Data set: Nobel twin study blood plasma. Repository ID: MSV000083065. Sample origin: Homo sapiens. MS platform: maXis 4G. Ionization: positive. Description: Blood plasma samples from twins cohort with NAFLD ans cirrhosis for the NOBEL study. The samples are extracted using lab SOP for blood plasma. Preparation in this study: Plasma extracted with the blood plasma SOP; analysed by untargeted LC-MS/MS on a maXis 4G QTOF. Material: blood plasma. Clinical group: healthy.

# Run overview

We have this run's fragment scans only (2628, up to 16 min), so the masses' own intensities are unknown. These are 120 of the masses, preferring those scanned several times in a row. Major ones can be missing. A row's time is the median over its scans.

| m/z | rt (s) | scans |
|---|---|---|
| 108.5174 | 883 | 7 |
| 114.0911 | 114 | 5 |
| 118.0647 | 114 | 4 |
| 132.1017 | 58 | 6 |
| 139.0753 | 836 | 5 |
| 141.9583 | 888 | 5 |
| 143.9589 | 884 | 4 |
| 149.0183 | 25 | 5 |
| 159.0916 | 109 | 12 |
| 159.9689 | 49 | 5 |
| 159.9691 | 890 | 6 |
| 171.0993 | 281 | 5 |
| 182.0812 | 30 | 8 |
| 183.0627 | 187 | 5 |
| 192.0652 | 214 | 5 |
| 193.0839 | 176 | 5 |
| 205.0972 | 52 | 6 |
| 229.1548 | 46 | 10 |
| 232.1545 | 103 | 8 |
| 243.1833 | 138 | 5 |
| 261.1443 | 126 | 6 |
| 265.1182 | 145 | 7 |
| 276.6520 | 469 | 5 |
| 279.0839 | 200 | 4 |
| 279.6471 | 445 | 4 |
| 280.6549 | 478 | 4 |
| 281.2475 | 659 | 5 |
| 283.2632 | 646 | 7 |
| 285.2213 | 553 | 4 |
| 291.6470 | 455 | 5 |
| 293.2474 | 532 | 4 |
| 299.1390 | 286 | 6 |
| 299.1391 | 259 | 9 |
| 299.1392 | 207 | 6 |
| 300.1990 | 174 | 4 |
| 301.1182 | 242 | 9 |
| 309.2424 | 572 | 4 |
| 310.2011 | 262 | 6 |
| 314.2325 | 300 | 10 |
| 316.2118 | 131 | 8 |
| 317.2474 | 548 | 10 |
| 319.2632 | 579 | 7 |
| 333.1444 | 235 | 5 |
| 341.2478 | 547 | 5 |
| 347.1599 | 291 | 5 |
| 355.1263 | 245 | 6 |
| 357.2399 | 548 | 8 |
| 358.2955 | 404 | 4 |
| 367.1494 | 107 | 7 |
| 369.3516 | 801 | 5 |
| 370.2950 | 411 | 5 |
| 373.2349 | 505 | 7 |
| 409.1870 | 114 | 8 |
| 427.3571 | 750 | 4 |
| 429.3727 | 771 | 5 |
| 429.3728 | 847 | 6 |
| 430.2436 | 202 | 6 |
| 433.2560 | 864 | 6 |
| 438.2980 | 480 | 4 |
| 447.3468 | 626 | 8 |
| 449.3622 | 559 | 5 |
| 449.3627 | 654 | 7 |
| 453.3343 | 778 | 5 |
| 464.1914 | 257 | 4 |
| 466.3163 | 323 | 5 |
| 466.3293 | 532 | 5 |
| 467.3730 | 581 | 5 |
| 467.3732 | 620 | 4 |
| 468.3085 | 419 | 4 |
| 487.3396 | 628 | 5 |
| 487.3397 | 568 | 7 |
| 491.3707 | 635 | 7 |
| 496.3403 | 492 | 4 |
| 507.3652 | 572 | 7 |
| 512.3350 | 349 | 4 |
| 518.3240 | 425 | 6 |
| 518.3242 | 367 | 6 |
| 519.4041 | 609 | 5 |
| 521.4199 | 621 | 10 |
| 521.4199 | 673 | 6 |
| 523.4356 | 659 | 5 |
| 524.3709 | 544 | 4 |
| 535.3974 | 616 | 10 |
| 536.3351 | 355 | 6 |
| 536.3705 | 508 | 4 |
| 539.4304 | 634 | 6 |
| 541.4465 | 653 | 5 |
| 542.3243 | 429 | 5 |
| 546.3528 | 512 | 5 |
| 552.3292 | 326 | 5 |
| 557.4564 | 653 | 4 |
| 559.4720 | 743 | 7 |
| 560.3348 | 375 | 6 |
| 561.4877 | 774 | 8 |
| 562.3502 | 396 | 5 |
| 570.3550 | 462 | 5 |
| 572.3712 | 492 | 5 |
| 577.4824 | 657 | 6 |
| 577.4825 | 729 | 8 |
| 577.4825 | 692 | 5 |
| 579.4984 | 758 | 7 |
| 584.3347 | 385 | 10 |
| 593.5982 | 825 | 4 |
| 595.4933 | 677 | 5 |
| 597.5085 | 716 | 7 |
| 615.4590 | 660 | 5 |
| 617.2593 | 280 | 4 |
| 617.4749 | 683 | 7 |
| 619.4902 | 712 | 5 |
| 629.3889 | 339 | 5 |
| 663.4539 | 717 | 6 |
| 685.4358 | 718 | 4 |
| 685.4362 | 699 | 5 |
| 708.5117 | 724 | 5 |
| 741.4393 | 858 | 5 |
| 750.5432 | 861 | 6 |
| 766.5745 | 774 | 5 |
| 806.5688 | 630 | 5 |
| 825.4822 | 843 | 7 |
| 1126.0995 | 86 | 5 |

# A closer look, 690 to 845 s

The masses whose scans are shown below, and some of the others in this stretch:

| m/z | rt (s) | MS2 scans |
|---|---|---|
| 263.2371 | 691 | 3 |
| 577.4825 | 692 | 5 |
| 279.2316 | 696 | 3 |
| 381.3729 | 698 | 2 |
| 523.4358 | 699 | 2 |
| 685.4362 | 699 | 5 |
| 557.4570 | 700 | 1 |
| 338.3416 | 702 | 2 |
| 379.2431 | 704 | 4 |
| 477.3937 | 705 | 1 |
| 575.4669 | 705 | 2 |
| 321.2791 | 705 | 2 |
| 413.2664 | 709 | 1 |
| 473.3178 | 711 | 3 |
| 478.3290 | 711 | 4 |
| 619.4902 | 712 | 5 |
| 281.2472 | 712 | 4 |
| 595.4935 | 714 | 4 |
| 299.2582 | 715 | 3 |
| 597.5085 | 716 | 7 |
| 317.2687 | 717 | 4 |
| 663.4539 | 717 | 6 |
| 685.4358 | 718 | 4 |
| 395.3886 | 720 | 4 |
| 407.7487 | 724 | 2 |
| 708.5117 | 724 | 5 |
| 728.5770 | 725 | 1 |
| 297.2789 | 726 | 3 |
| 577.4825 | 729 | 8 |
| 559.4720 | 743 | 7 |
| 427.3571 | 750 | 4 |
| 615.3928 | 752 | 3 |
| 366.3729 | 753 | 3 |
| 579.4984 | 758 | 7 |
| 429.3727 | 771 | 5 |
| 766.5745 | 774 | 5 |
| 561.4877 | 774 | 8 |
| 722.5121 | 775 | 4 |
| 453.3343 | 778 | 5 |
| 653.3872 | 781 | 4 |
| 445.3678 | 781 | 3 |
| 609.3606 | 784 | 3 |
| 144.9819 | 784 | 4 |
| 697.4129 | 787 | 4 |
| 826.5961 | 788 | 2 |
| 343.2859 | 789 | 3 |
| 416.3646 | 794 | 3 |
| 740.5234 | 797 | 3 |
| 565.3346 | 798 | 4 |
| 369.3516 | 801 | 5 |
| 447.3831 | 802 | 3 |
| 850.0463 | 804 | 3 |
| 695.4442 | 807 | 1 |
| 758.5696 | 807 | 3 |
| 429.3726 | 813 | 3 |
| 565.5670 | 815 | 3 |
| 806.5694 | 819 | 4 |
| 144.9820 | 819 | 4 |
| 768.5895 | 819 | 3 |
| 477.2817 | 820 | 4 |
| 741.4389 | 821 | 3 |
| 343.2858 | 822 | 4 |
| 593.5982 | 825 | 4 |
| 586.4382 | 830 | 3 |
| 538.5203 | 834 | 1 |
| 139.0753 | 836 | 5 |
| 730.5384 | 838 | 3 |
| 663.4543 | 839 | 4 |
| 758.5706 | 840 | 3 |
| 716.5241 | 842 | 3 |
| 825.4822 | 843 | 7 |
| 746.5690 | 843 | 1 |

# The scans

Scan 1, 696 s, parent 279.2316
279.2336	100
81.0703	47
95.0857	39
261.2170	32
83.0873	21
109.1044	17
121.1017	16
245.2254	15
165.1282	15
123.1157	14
Fragments with one fitting formula: 95.0857 C7H11+. Formula: undetermined. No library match.

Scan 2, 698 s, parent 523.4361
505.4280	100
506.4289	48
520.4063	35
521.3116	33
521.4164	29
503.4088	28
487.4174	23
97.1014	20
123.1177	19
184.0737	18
Ion formula probably C32H59O5+. A better scan would help confirm this.

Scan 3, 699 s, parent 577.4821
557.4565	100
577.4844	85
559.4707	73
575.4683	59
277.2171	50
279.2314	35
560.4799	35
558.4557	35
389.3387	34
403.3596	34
Ion formula probably C36H65O5+. A better scan would help confirm this.

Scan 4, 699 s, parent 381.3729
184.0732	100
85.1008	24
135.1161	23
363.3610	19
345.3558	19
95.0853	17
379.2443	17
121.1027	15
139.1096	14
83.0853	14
Losses from the precursor: H2O to 363.3610. Fragments with one fitting formula: 135.1161 C10H15+, 95.0853 C7H11+, 85.1008 C6H13+, 83.0853 C6H11+. Formula: undetermined. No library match.

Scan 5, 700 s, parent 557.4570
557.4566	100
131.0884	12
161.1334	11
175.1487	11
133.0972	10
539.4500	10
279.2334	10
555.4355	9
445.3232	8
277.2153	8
Ion formula probably C36H61O4+.

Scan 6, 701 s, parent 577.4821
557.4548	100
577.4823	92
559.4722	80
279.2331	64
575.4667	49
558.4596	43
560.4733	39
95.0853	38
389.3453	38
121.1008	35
Ion formula probably C36H65O5+.

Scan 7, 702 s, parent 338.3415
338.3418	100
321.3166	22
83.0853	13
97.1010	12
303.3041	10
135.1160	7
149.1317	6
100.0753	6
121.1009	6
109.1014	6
Ion formula C22H44NO+; adduct and structure open. Class: Fatty Acyls.
Assigned peaks:
- 83.0853 C6H11+
- 97.1010 C7H13+
- 100.0753 C5H10NO+
- 109.1014 C8H13+
- 121.1009 C9H13+
- 135.1160 C10H15+
- 149.1317 C11H17+
- 303.3041 C22H39+ loss of H2O + NH3
- 338.3418 precursor

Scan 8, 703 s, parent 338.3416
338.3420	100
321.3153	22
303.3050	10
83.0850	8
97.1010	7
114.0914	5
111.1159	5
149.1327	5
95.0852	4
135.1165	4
Tentatively the lipid FA 22:1 amide (C22H43NO, [M+H]+).
Assigned peaks:
- 83.0850 C6H11+
- 95.0852 C7H11+
- 97.1010 C7H13+
- 111.1159 C8H15+
- 114.0914 C6H12NO+
- 135.1165 C10H15+
- 149.1327 C11H17+
- 303.3050 C22H39+ loss of H2O + NH3
- 321.3153 C22H41O+ loss of NH3
- 338.3420 precursor

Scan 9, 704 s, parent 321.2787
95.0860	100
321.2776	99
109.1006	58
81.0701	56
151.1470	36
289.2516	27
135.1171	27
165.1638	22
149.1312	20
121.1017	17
Likely formula C21H36O2 ([M+H]+, ion C21H37O2+). Class: Fatty Acyls.
Assigned peaks:
- 81.0701 C6H9+
- 95.0860 C7H11+
- 109.1006 C8H13+
- 121.1017 C9H13+
- 135.1171 C10H15+ loss of C11H22O2
- 151.1470 C11H19+ loss of C10H18O2
- 165.1638 C12H21+ loss of C9H16O2
- 289.2516 C20H33O+ loss of CH4O
- 321.2776 precursor

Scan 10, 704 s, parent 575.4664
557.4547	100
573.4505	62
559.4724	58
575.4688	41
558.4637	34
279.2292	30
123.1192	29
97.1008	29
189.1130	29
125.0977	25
Ion formula C36H63O5+; adduct and structure open. A better scan would help confirm this.

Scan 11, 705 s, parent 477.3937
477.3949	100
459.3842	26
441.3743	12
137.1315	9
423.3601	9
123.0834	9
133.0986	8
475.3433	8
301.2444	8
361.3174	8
Formula: undetermined. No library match.

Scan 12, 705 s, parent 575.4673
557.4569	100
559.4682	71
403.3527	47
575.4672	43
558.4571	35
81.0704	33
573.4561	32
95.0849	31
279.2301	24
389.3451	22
Ion formula C36H63O5+; adduct and structure open. A better scan would help confirm this.

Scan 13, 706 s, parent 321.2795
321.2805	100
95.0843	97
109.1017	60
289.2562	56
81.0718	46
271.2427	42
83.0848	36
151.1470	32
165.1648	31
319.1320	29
Formula: undetermined. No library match.

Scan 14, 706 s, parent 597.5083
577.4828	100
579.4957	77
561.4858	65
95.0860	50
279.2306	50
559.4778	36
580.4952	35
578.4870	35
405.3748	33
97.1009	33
Ion formula probably C36H69O6+.

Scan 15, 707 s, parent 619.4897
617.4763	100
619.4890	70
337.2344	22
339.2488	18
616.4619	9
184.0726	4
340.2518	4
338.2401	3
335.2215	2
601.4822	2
Ion formula probably C36H68NaO6+. A better scan would help confirm this.

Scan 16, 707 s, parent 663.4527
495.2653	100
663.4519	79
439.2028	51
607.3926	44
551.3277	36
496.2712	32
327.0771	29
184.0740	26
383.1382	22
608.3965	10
[M+H]+ of C42H63O4P; probably Tris(2,4-di-tert-butylphenyl)phosphate, CC(C)(C)c1ccc(OP(=O)(Oc2ccc(C(C)(C)C)cc2C(C)(C)C)Oc2ccc(C(C)(C)C)cc2C(C)(C)C)c(C(C)(C)C)c1 or a near isomer. Class: Organic phosphoric acids and derivatives.
Candidates for C42H63O4P [M+H]+, with the chance of each:
- Tris(2,4-di-tert-butylphenyl)phosphate, CC(C)(C)c1ccc(OP(=O)(Oc2ccc(C(C)(C)C)cc2C(C)(C)C)Oc2ccc(C(C)(C)C)cc2C(C)(C)C)c(C(C)(C)C)c1: 0.43
- something else: 0.57
Assigned peaks:
- 327.0771 C18H16O4P+
- 439.2028 C26H32O4P+
- 495.2653 C30H40O4P+ loss of C12H24
- 551.3277 C34H48O4P+ loss of C8H16
- 663.4519 precursor

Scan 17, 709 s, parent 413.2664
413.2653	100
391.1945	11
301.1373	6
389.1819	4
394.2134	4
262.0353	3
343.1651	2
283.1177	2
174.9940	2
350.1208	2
Ion formula probably C24H38NaO4+.

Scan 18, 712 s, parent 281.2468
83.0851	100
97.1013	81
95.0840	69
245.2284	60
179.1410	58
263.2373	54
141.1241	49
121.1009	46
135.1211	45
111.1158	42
Ion formula C18H33O2+; adduct and structure open. Possibly formed in the source. Some main peaks are unassigned, so the spectrum may be mixed.

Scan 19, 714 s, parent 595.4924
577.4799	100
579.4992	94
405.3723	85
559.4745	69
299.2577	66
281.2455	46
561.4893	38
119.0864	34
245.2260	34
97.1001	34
Ion formula C36H67O6+; adduct and structure open.

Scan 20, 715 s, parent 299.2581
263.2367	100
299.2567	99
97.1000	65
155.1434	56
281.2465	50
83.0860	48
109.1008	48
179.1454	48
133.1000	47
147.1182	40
Ion formula C18H35O3+; adduct and structure open.
Candidates for C18H34O3 [M+H]+, with the chance of each:
- FA 18:1+1O, CCCCCCCCC1OC1CCCCCCCC(=O)O: 0.20
- something else: 0.80
Assigned peaks:
- 83.0860 C6H11+
- 109.1008 C8H13+ loss of C10H22O3
- 133.1000 C10H13+
- 155.1434 C10H19O+ loss of C8H16O2
- 263.2367 C18H31O+ loss of 2 H2O
- 281.2465 C18H33O2+ loss of H2O
- 299.2567 precursor

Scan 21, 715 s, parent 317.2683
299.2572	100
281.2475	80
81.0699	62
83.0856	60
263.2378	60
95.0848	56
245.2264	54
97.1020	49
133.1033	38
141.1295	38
Ion formula C18H37O4+; adduct and structure open. Class: Fatty Acyls.
Assigned peaks:
- 81.0699 C6H9+
- 83.0856 C6H11+
- 95.0848 C7H11+
- 97.1020 C7H13+
- 245.2264 C18H29+
- 281.2475 C18H33O2+ loss of 2 H2O
- 299.2572 C18H35O3+ loss of H2O

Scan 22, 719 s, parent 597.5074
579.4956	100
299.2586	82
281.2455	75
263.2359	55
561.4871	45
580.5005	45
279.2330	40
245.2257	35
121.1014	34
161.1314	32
Ion formula C36H69O6+; adduct and structure open. A better scan would help confirm this.

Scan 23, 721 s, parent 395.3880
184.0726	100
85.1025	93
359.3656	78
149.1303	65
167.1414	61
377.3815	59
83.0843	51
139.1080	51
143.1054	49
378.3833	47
Losses from the precursor: 2 H2O to 359.3656. Formula: undetermined. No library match.

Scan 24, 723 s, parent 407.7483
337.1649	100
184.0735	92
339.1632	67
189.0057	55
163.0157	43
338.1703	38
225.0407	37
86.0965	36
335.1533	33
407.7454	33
Fragments with one fitting formula: 86.0965 C5H12N+. Formula: undetermined. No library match.

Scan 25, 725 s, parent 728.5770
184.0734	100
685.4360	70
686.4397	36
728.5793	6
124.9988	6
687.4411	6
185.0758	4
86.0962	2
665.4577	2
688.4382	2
Ion formula probably C41H80N2O6P+. What was isolated is the M+1 isotope of that ion.

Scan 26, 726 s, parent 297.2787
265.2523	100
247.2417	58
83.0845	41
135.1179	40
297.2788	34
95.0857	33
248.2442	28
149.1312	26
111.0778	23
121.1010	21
Likely formula C19H36O2 ([M+H]+, ion C19H37O2+). Class: Fatty Acyls.
Assigned peaks:
- 83.0845 C6H11+
- 95.0857 C7H11+
- 121.1010 C9H13+
- 149.1312 C11H17+
- 247.2417 C18H31+
- 265.2523 C18H33O+ loss of CH4O
- 297.2788 precursor

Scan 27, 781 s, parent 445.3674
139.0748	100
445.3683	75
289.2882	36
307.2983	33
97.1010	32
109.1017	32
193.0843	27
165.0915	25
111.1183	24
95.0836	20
Ion formula C29H49O3+; adduct and structure open.
Assigned peaks:
- 97.1010 C7H13+
- 109.1017 C8H13+
- 139.0748 C8H11O2+
- 165.0915 C10H13O2+
- 289.2882 C21H37+ loss of C8H12O3
- 307.2983 C21H39O+ loss of C8H10O2
- 445.3683 precursor

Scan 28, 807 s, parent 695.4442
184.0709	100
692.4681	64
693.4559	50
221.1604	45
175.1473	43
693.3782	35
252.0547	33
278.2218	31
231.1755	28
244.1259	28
Formula: undetermined. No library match.

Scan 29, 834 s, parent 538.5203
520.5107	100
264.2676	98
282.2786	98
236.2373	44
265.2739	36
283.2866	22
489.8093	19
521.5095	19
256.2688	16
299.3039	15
Fragments are those of a ceramide. Mass fits Cer 34:1;O2, C34H67NO3, as [M+H]+.
Assigned peaks:
- 236.2373 C16H30N+
- 264.2676 C18H34N+
- 282.2786 C18H36NO+

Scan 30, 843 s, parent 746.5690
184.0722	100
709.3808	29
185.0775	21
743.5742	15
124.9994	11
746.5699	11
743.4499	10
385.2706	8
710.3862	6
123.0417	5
Likely formula C41H80NO8P ([M+H]+, ion C41H81NO8P+). Class: Glycerophospholipids.
Assigned peaks:
- 124.9994 C2H6O4P+
- 184.0722 C5H15NO4P+
- 385.2706 C18H42O6P+
- 746.5699 precursor

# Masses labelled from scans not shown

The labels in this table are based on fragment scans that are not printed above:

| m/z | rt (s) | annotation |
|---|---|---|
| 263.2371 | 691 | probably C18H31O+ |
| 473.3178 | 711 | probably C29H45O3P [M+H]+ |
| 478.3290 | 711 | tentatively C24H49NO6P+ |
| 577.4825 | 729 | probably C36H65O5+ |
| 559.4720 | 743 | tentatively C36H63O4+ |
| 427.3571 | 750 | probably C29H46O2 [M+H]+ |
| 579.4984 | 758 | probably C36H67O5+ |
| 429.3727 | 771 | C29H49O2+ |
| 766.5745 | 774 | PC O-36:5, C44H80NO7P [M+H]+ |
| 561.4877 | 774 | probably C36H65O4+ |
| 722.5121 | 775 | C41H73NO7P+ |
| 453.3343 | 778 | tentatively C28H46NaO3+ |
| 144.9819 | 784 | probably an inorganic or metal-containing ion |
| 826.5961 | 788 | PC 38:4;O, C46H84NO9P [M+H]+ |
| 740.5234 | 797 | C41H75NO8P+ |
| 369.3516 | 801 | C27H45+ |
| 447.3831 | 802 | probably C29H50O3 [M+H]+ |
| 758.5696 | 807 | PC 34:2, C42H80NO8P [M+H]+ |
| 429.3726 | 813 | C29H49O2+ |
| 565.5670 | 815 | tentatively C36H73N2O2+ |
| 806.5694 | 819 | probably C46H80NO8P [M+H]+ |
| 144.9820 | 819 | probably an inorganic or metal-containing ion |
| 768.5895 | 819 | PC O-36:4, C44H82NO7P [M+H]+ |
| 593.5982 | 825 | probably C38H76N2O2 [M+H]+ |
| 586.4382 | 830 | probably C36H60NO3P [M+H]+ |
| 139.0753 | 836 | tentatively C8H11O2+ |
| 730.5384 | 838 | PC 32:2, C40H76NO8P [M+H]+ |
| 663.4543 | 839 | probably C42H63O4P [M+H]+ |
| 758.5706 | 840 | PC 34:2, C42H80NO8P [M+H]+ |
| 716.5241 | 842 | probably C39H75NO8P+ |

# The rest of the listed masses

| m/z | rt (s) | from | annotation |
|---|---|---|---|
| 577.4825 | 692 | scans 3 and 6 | tentatively C36H65O5+ |
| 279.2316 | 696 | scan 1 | not assigned |
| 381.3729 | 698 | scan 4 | not assigned |
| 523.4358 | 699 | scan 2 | tentatively C32H59O5+ |
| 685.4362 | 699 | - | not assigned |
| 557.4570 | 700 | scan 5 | tentatively C36H61O4+ |
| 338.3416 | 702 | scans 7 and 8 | tentatively FA 22:1 amide, C22H43NO [M+H]+, usually a lab contaminant |
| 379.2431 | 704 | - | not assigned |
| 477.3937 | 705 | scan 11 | not assigned |
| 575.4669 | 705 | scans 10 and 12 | probably C36H63O5+ |
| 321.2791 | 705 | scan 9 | probably C21H36O2 [M+H]+ |
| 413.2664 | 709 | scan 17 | tentatively C24H38NaO4+ |
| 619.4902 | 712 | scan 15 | tentatively C36H68NaO6+ |
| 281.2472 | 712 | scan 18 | probably C18H33O2+ (the spectrum may be mixed) |
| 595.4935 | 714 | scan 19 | probably C36H67O6+ |
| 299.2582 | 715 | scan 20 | C18H35O3+ |
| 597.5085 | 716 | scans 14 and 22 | tentatively C36H69O6+ |
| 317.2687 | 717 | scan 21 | C18H37O4+ |
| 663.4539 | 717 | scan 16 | likely Tris(2,4-di-tert-butylphenyl)phosphate or an isomer, C42H63O4P [M+H]+, usually a lab contaminant |
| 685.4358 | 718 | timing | probably [M+Na]+ of the molecule that gives 663.4539 (likely Tris(2,4-di-tert-butylphenyl)phosphate or an isomer), usually a lab contaminant |
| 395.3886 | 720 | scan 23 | not assigned |
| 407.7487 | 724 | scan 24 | not assigned |
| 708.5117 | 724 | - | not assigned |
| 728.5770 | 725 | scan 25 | perhaps an isotope peak of C41H80N2O6P+ |
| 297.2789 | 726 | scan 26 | probably C19H36O2 [M+H]+ |
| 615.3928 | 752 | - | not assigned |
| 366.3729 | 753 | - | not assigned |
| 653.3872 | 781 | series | likely a PEG-type polymer or detergent, in a series with steps of C2H4O |
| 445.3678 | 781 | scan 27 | C29H49O3+ |
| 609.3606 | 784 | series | likely a PEG-type polymer or detergent, in a series with steps of C2H4O |
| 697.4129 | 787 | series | likely a PEG-type polymer or detergent, in a series with steps of C2H4O |
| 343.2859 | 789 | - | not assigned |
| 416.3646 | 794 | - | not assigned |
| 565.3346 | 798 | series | likely a PEG-type polymer or detergent, in a series with steps of C2H4O |
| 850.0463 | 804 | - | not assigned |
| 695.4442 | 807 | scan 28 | not assigned |
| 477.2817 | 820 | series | likely a PEG-type polymer or detergent, in a series with steps of C2H4O |
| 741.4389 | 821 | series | likely a PEG-type polymer or detergent, in a series with steps of C2H4O |
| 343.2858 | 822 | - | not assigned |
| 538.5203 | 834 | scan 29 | Cer 34:1;O2, C34H67NO3 [M+H]+ |
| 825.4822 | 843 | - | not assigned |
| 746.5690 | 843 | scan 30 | probably C41H80NO8P [M+H]+ |

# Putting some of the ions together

- At 717 s, 2 masses probably come from one molecule, likely Tris(2,4-di-tert-butylphenyl)phosphate or an isomer (C42H63O4P), usually a lab contaminant: 663.4539 [M+H]+ and 685.4358 [M+Na]+.